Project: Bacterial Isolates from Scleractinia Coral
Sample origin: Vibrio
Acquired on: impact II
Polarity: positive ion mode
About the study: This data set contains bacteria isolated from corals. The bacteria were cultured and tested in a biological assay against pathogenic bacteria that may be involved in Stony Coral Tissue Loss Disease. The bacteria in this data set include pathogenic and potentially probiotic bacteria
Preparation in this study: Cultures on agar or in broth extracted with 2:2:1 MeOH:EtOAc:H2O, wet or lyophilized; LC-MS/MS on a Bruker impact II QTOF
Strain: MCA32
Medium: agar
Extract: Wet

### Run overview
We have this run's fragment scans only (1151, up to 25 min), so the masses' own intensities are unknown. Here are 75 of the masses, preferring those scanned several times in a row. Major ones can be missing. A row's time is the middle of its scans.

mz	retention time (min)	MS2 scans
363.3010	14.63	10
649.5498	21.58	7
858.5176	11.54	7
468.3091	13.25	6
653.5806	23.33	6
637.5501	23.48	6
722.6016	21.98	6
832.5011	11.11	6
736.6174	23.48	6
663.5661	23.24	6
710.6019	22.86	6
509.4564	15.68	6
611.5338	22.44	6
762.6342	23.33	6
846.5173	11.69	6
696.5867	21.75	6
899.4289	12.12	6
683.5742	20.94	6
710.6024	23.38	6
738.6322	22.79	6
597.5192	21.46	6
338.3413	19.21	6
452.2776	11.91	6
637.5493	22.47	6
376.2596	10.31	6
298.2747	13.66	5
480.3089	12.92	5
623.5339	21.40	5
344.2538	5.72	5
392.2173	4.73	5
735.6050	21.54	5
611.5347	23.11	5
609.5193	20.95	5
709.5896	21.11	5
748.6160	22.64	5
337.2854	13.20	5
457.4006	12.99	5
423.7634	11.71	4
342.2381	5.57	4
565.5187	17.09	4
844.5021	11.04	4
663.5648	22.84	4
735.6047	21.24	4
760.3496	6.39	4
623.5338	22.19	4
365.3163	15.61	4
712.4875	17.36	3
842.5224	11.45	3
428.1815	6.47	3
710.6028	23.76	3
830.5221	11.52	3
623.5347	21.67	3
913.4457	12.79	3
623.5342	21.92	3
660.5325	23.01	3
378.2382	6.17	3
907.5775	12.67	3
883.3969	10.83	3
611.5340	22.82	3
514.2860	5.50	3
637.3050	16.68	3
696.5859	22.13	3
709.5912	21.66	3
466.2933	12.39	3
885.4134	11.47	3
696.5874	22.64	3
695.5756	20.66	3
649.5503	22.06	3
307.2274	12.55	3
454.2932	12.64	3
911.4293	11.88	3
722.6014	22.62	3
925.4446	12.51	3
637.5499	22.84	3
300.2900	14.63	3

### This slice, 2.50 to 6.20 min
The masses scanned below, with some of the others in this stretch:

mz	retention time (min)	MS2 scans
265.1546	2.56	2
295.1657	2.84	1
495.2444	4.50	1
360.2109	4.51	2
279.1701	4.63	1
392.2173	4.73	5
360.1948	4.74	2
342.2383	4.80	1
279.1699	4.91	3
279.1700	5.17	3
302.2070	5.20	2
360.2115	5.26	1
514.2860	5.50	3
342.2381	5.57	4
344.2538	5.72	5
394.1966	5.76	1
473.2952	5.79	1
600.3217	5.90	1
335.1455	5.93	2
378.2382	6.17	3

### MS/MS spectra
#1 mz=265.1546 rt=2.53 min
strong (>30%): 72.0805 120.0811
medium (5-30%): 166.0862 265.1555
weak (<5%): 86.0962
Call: Tentatively Valylphenylalanine, CC(C)C(N)C(=O)NC(Cc1ccccc1)C(=O)O or a related isomer (C14H20N2O3, [M+H]+). Estimated probability 0.51.
Peaks:
m/z 265.1555 C14H21N2O3+ (precursor)
m/z 166.0862 C9H12NO2+
m/z 120.0811 C8H10N+
m/z 72.0805 C4H10N+

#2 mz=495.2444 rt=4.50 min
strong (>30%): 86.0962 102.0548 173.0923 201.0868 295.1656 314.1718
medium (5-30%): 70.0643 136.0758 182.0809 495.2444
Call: C23H35N4O8+; most likely C23H34N4O8 as [M+H]+. No structure assigned. Estimated probability 0.99.
Peaks:
m/z 495.2444 C23H35N4O8+ (precursor)
m/z 314.1718 C14H24N3O5+
m/z 295.1656 C15H23N2O4+
m/z 201.0868 C8H13N2O4+
m/z 182.0809 C9H12NO3+
m/z 173.0923 C7H13N2O3+
m/z 136.0758 C8H10NO+
m/z 102.0548 C4H8NO2+
m/z 86.0962 C5H12N+
m/z 70.0643 C4H8N+

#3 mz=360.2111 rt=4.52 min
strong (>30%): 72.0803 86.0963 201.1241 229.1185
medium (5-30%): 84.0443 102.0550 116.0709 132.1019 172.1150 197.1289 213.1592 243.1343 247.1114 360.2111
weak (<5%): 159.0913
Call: C16H30N3O6+; most likely C16H29N3O6 as [M+H]+. No structure assigned. Estimated probability 0.95.
Peaks:
m/z 360.2111 C16H30N3O6+ (precursor)
m/z 243.1343 C11H19N2O4+
m/z 229.1185 C10H17N2O4+
m/z 213.1592 C11H21N2O2+
m/z 201.1241 C9H17N2O3+
m/z 197.1289 C10H17N2O2+
m/z 159.0913 C10H11N2+
m/z 132.1019 C6H14NO2+
m/z 116.0709 C5H10NO2+
m/z 102.0550 C4H8NO2+
m/z 86.0963 C5H12N+
m/z 84.0443 C4H6NO+
m/z 72.0803 C4H10N+
Candidates for C16H29N3O6 [M+H]+, with the chance of each:
Val-Glu-Ile, CCC(C)C(NC(=O)C(CCC(=O)O)NC(=O)C(N)C(C)C)C(=O)O 7%
Glu-Val-Ile, CCC(C)C(NC(=O)C(NC(=O)C(N)CCC(=O)O)C(C)C)C(=O)O 3%
something else 90%

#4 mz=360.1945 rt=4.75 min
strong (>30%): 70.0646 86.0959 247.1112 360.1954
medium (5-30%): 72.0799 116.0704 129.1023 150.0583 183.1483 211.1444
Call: Tentatively Ile-Pro-Met, CCC(C)C(N)C(=O)N1CCCC1C(=O)NC(CCSC)C(=O)O or a related isomer (C16H29N3O4S, [M+H]+). Estimated probability 0.50.
Peaks:
m/z 360.1954 C16H30N3O4S+ (precursor)
m/z 247.1112 C10H19N2O3S+
m/z 211.1444 C11H19N2O2+
m/z 183.1483 C10H19N2O+
m/z 150.0583 C5H12NO2S+
m/z 129.1023 C6H13N2O+
m/z 116.0704 C5H10NO2+
m/z 86.0959 C5H12N+
m/z 72.0799 C4H10N+
m/z 70.0646 C4H8N+

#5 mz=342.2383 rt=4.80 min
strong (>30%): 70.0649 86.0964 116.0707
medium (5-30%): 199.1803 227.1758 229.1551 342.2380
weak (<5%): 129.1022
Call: Tentatively Ile-Ile-Pro, CCC(C)C(N)C(=O)NC(C(=O)N1CCCC1C(=O)O)C(C)CC or a related isomer (C17H31N3O4, [M+H]+). Estimated probability 0.53.
Peaks:
m/z 342.2380 C17H32N3O4+ (precursor)
m/z 229.1551 C11H21N2O3+
m/z 227.1758 C12H23N2O2+
m/z 199.1803 C11H23N2O+
m/z 129.1022 C6H13N2O+
m/z 116.0707 C5H10NO2+
m/z 86.0964 C5H12N+
m/z 70.0649 C4H8N+
Candidates for C17H31N3O4 [M+H]+, with the chance of each:
Ile-Ile-Pro, CCC(C)C(N)C(=O)NC(C(=O)N1CCCC1C(=O)O)C(C)CC 25%
Ile-Leu-Pro, CCC(C)C(N)C(=O)NC(CC(C)C)C(=O)N1CCCC1C(=O)O 8%
Leu-Ile-Pro, CCC(C)C(NC(=O)C(N)CC(C)C)C(=O)N1CCCC1C(=O)O 5%
Leu-Leu-Pro, CC(C)CC(N)C(=O)NC(CC(C)C)C(=O)N1CCCC1C(=O)O 5%
something else 57%

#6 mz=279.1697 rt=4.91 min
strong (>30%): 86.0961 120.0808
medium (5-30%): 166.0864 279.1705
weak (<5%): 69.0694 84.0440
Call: Tentatively H-Leu-Phe-OH, CC(C)CC(N)C(=O)NC(Cc1ccccc1)C(=O)O or a related isomer (C15H22N2O3, [M+H]+). Estimated probability 0.53.
Peaks:
m/z 279.1705 C15H23N2O3+ (precursor)
m/z 166.0864 C9H12NO2+
m/z 120.0808 C8H10N+
m/z 86.0961 C5H12N+

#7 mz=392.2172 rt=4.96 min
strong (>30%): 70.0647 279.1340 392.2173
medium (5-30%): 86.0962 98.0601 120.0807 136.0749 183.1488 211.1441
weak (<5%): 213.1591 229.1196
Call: Tentatively Ile-Pro-Tyr, CCC(C)C(N)C(=O)N1CCCC1C(=O)NC(Cc1ccc(O)cc1)C(=O)O or a related isomer (C20H29N3O5, [M+H]+). Estimated probability 0.53.
Peaks:
m/z 392.2173 C20H30N3O5+ (precursor)
m/z 279.1340 C14H19N2O4+
m/z 211.1441 C11H19N2O2+
m/z 183.1488 C10H19N2O+
m/z 136.0749 C8H10NO+
m/z 120.0807 C8H10N+
m/z 98.0601 C5H8NO+
m/z 86.0962 C5H12N+
m/z 70.0647 C4H8N+
Candidates for C20H29N3O5 [M+H]+, with the chance of each:
Ile-Pro-Tyr, CCC(C)C(N)C(=O)N1CCCC1C(=O)NC(Cc1ccc(O)cc1)C(=O)O 29%
Leu-Pro-Tyr, CC(C)CC(N)C(=O)N1CCCC1C(=O)NC(Cc1ccc(O)cc1)C(=O)O 15%
something else 56%

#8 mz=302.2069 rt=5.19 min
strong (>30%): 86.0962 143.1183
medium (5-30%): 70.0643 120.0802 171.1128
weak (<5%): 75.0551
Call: C14H28N3O4+; most likely C14H27N3O4 as [M+H]+. No structure assigned. Estimated probability 0.98.
Peaks:
m/z 171.1128 C8H15N2O2+
m/z 143.1183 C7H15N2O+
m/z 120.0802 C8H10N+
m/z 86.0962 C5H12N+
m/z 75.0551 C2H7N2O+
m/z 70.0643 C4H8N+
Candidates for C14H27N3O4 [M+H]+, with the chance of each:
Gly-Ile-Ile, CCC(C)C(NC(=O)C(NC(=O)CN)C(C)CC)C(=O)O 17%
Gly-Leu-Ile, CCC(C)C(NC(=O)C(CC(C)C)NC(=O)CN)C(=O)O 5%
Gly-Ile-Leu, CCC(C)C(NC(=O)CN)C(=O)NC(CC(C)C)C(=O)O 4%
something else 74%

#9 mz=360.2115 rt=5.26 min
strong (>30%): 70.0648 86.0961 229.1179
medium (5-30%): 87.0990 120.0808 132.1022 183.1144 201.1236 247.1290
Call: C16H30N3O6+; most likely C16H29N3O6 as [M+H]+. No structure assigned. Estimated probability 0.98.
Peaks:
m/z 247.1290 C10H19N2O5+
m/z 229.1179 C10H17N2O4+
m/z 201.1236 C9H17N2O3+
m/z 132.1022 C6H14NO2+
m/z 120.0808 C8H10N+
m/z 86.0961 C5H12N+
m/z 70.0648 C4H8N+
Candidates for C16H29N3O6 [M+H]+, with the chance of each:
Ile-Asp-Ile, CCC(C)C(N)C(=O)NC(CC(=O)O)C(=O)NC(C(=O)O)C(C)CC 13%
Leu-Asp-Ile, CCC(C)C(NC(=O)C(CC(=O)O)NC(=O)C(N)CC(C)C)C(=O)O 8%
Ile-Asp-Leu, CCC(C)C(N)C(=O)NC(CC(=O)O)C(=O)NC(CC(C)C)C(=O)O 6%
Leu-Asp-Leu, CC(C)CC(N)C(=O)NC(CC(=O)O)C(=O)NC(CC(C)C)C(=O)O 6%
something else 67%

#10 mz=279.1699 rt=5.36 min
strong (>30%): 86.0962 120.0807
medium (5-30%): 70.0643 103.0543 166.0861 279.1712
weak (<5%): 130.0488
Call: Tentatively H-Leu-Phe-OH, CC(C)CC(N)C(=O)NC(Cc1ccccc1)C(=O)O or a related isomer (C15H22N2O3, [M+H]+). Estimated probability 0.52.
Peaks:
m/z 279.1712 C15H23N2O3+ (precursor)
m/z 166.0861 C9H12NO2+
m/z 120.0807 C8H10N+
m/z 103.0543 C8H7+
m/z 86.0962 C5H12N+
m/z 70.0643 C4H8N+

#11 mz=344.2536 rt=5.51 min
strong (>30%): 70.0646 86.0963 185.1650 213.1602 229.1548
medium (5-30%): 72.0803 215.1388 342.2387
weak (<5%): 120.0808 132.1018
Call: C17H34N3O4+; most likely C17H33N3O4 as [M+H]+. No structure assigned. Estimated probability 0.95.
Peaks:
m/z 229.1548 C11H21N2O3+
m/z 215.1388 C10H19N2O3+
m/z 213.1602 C11H21N2O2+
m/z 185.1650 C10H21N2O+
m/z 132.1018 C6H14NO2+
m/z 86.0963 C5H12N+
m/z 72.0803 C4H10N+
m/z 70.0646 C4H8N+
Candidates for C17H33N3O4 [M+H]+, with the chance of each:
Val-Ile-Ile, CCC(C)C(NC(=O)C(NC(=O)C(N)C(C)C)C(C)CC)C(=O)O 6%
Val-Ile-Leu, CCC(C)C(NC(=O)C(N)C(C)C)C(=O)NC(CC(C)C)C(=O)O 4%
Val-Leu-Ile, CCC(C)C(NC(=O)C(CC(C)C)NC(=O)C(N)C(C)C)C(=O)O 3%
something else 87%

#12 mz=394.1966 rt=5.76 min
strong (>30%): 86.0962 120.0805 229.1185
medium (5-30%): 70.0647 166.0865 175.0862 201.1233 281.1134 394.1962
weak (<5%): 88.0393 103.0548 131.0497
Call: C19H28N3O6+; most likely C19H27N3O6 as [M+H]+. No structure assigned. Estimated probability 0.98.
Peaks:
m/z 394.1962 C19H28N3O6+ (precursor)
m/z 281.1134 C13H17N2O5+
m/z 229.1185 C10H17N2O4+
m/z 201.1233 C9H17N2O3+
m/z 175.0862 C10H11N2O+
m/z 166.0865 C9H12NO2+
m/z 120.0805 C8H10N+
m/z 88.0393 C3H6NO2+
m/z 86.0962 C5H12N+
m/z 70.0647 C4H8N+

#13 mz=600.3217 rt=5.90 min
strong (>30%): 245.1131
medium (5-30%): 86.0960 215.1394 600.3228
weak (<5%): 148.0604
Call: Best ion formula, uncertain: C27H46N5O10+. Estimated probability 0.89. Likely class: Polypeptides. A better scan would help confirm this.
Peaks:
m/z 600.3228 C27H46N5O10+ (precursor)
m/z 245.1131 C10H17N2O5+
m/z 215.1394 C10H19N2O3+
m/z 86.0960 C5H12N+

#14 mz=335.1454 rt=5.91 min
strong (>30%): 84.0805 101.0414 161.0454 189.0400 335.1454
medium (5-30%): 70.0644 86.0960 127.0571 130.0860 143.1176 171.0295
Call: Tentatively Lipoyllysine, NC(CCCCNC(=O)CCCCC1CCSS1)C(=O)O (C14H26N2O3S2, [M+H]+). Estimated probability 0.64. Likely class: Dithiolanes.
Peaks:
m/z 335.1454 C14H27N2O3S2+ (precursor)
m/z 189.0400 C8H13OS2+
m/z 171.0295 C8H11S2+
m/z 161.0454 C7H13S2+
m/z 143.1176 C7H15N2O+
m/z 130.0860 C6H12NO2+
m/z 127.0571 C7H11S+
m/z 101.0414 C5H9S+
m/z 86.0960 C5H12N+
m/z 84.0805 C5H10N+
m/z 70.0644 C4H8N+
Candidates for C14H26N2O3S2 [M+H]+, with the chance of each:
Lipoyllysine, NC(CCCCNC(=O)CCCCC1CCSS1)C(=O)O 64%
6-amino-2-[5-(dithiolan-3-yl)pentanoylamino]hexanoic acid, NCCCCC(NC(=O)CCCCC1CCSS1)C(=O)O 5%
something else 31%

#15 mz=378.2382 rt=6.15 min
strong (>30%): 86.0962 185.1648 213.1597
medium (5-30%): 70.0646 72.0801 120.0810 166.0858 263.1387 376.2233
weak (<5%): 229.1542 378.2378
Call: Tentatively Leu-Val-Phe, CC(C)CC(N)C(=O)NC(C(=O)NC(Cc1ccccc1)C(=O)O)C(C)C or a related isomer (C20H31N3O4, [M+H]+). Estimated probability 0.52.
Peaks:
m/z 378.2378 C20H32N3O4+ (precursor)
m/z 263.1387 C14H19N2O3+
m/z 229.1542 C11H21N2O3+
m/z 213.1597 C11H21N2O2+
m/z 185.1648 C10H21N2O+
m/z 166.0858 C9H12NO2+
m/z 120.0810 C8H10N+
m/z 86.0962 C5H12N+
m/z 72.0801 C4H10N+
m/z 70.0646 C4H8N+
Candidates for C20H31N3O4 [M+H]+, with the chance of each:
Leu-Val-Phe, CC(C)CC(N)C(=O)NC(C(=O)NC(Cc1ccccc1)C(=O)O)C(C)C 18%
Ile-Val-Phe, CCC(C)C(N)C(=O)NC(C(=O)NC(Cc1ccccc1)C(=O)O)C(C)C 9%
Val-Ile-Phe, CCC(C)C(NC(=O)C(N)C(C)C)C(=O)NC(Cc1ccccc1)C(=O)O 3%
something else 70%

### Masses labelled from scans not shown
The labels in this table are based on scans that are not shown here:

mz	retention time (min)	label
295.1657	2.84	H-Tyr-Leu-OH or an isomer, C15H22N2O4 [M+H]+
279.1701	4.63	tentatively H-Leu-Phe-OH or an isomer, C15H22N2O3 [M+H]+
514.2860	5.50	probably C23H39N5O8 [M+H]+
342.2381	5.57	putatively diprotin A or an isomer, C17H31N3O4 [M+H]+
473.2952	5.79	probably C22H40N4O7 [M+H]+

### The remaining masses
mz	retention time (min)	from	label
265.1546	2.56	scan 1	tentatively Valylphenylalanine or an isomer, C14H20N2O3 [M+H]+
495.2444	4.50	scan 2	probably C23H34N4O8 [M+H]+
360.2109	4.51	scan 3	probably C16H29N3O6 [M+H]+
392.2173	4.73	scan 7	tentatively Ile-Pro-Tyr or an isomer, C20H29N3O5 [M+H]+
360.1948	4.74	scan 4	tentatively Ile-Pro-Met or an isomer, C16H29N3O4S [M+H]+
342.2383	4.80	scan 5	tentatively Ile-Ile-Pro or an isomer, C17H31N3O4 [M+H]+
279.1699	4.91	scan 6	tentatively H-Leu-Phe-OH or an isomer, C15H22N2O3 [M+H]+
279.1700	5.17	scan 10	tentatively H-Leu-Phe-OH or an isomer, C15H22N2O3 [M+H]+
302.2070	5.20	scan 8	probably C14H27N3O4 [M+H]+
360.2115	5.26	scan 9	probably C16H29N3O6 [M+H]+
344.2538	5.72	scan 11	probably C17H33N3O4 [M+H]+
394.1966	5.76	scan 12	probably C19H27N3O6 [M+H]+
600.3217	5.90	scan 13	tentatively C27H46N5O10+
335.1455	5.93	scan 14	tentatively Lipoyllysine, C14H26N2O3S2 [M+H]+
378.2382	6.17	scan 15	tentatively Leu-Val-Phe or an isomer, C20H31N3O4 [M+H]+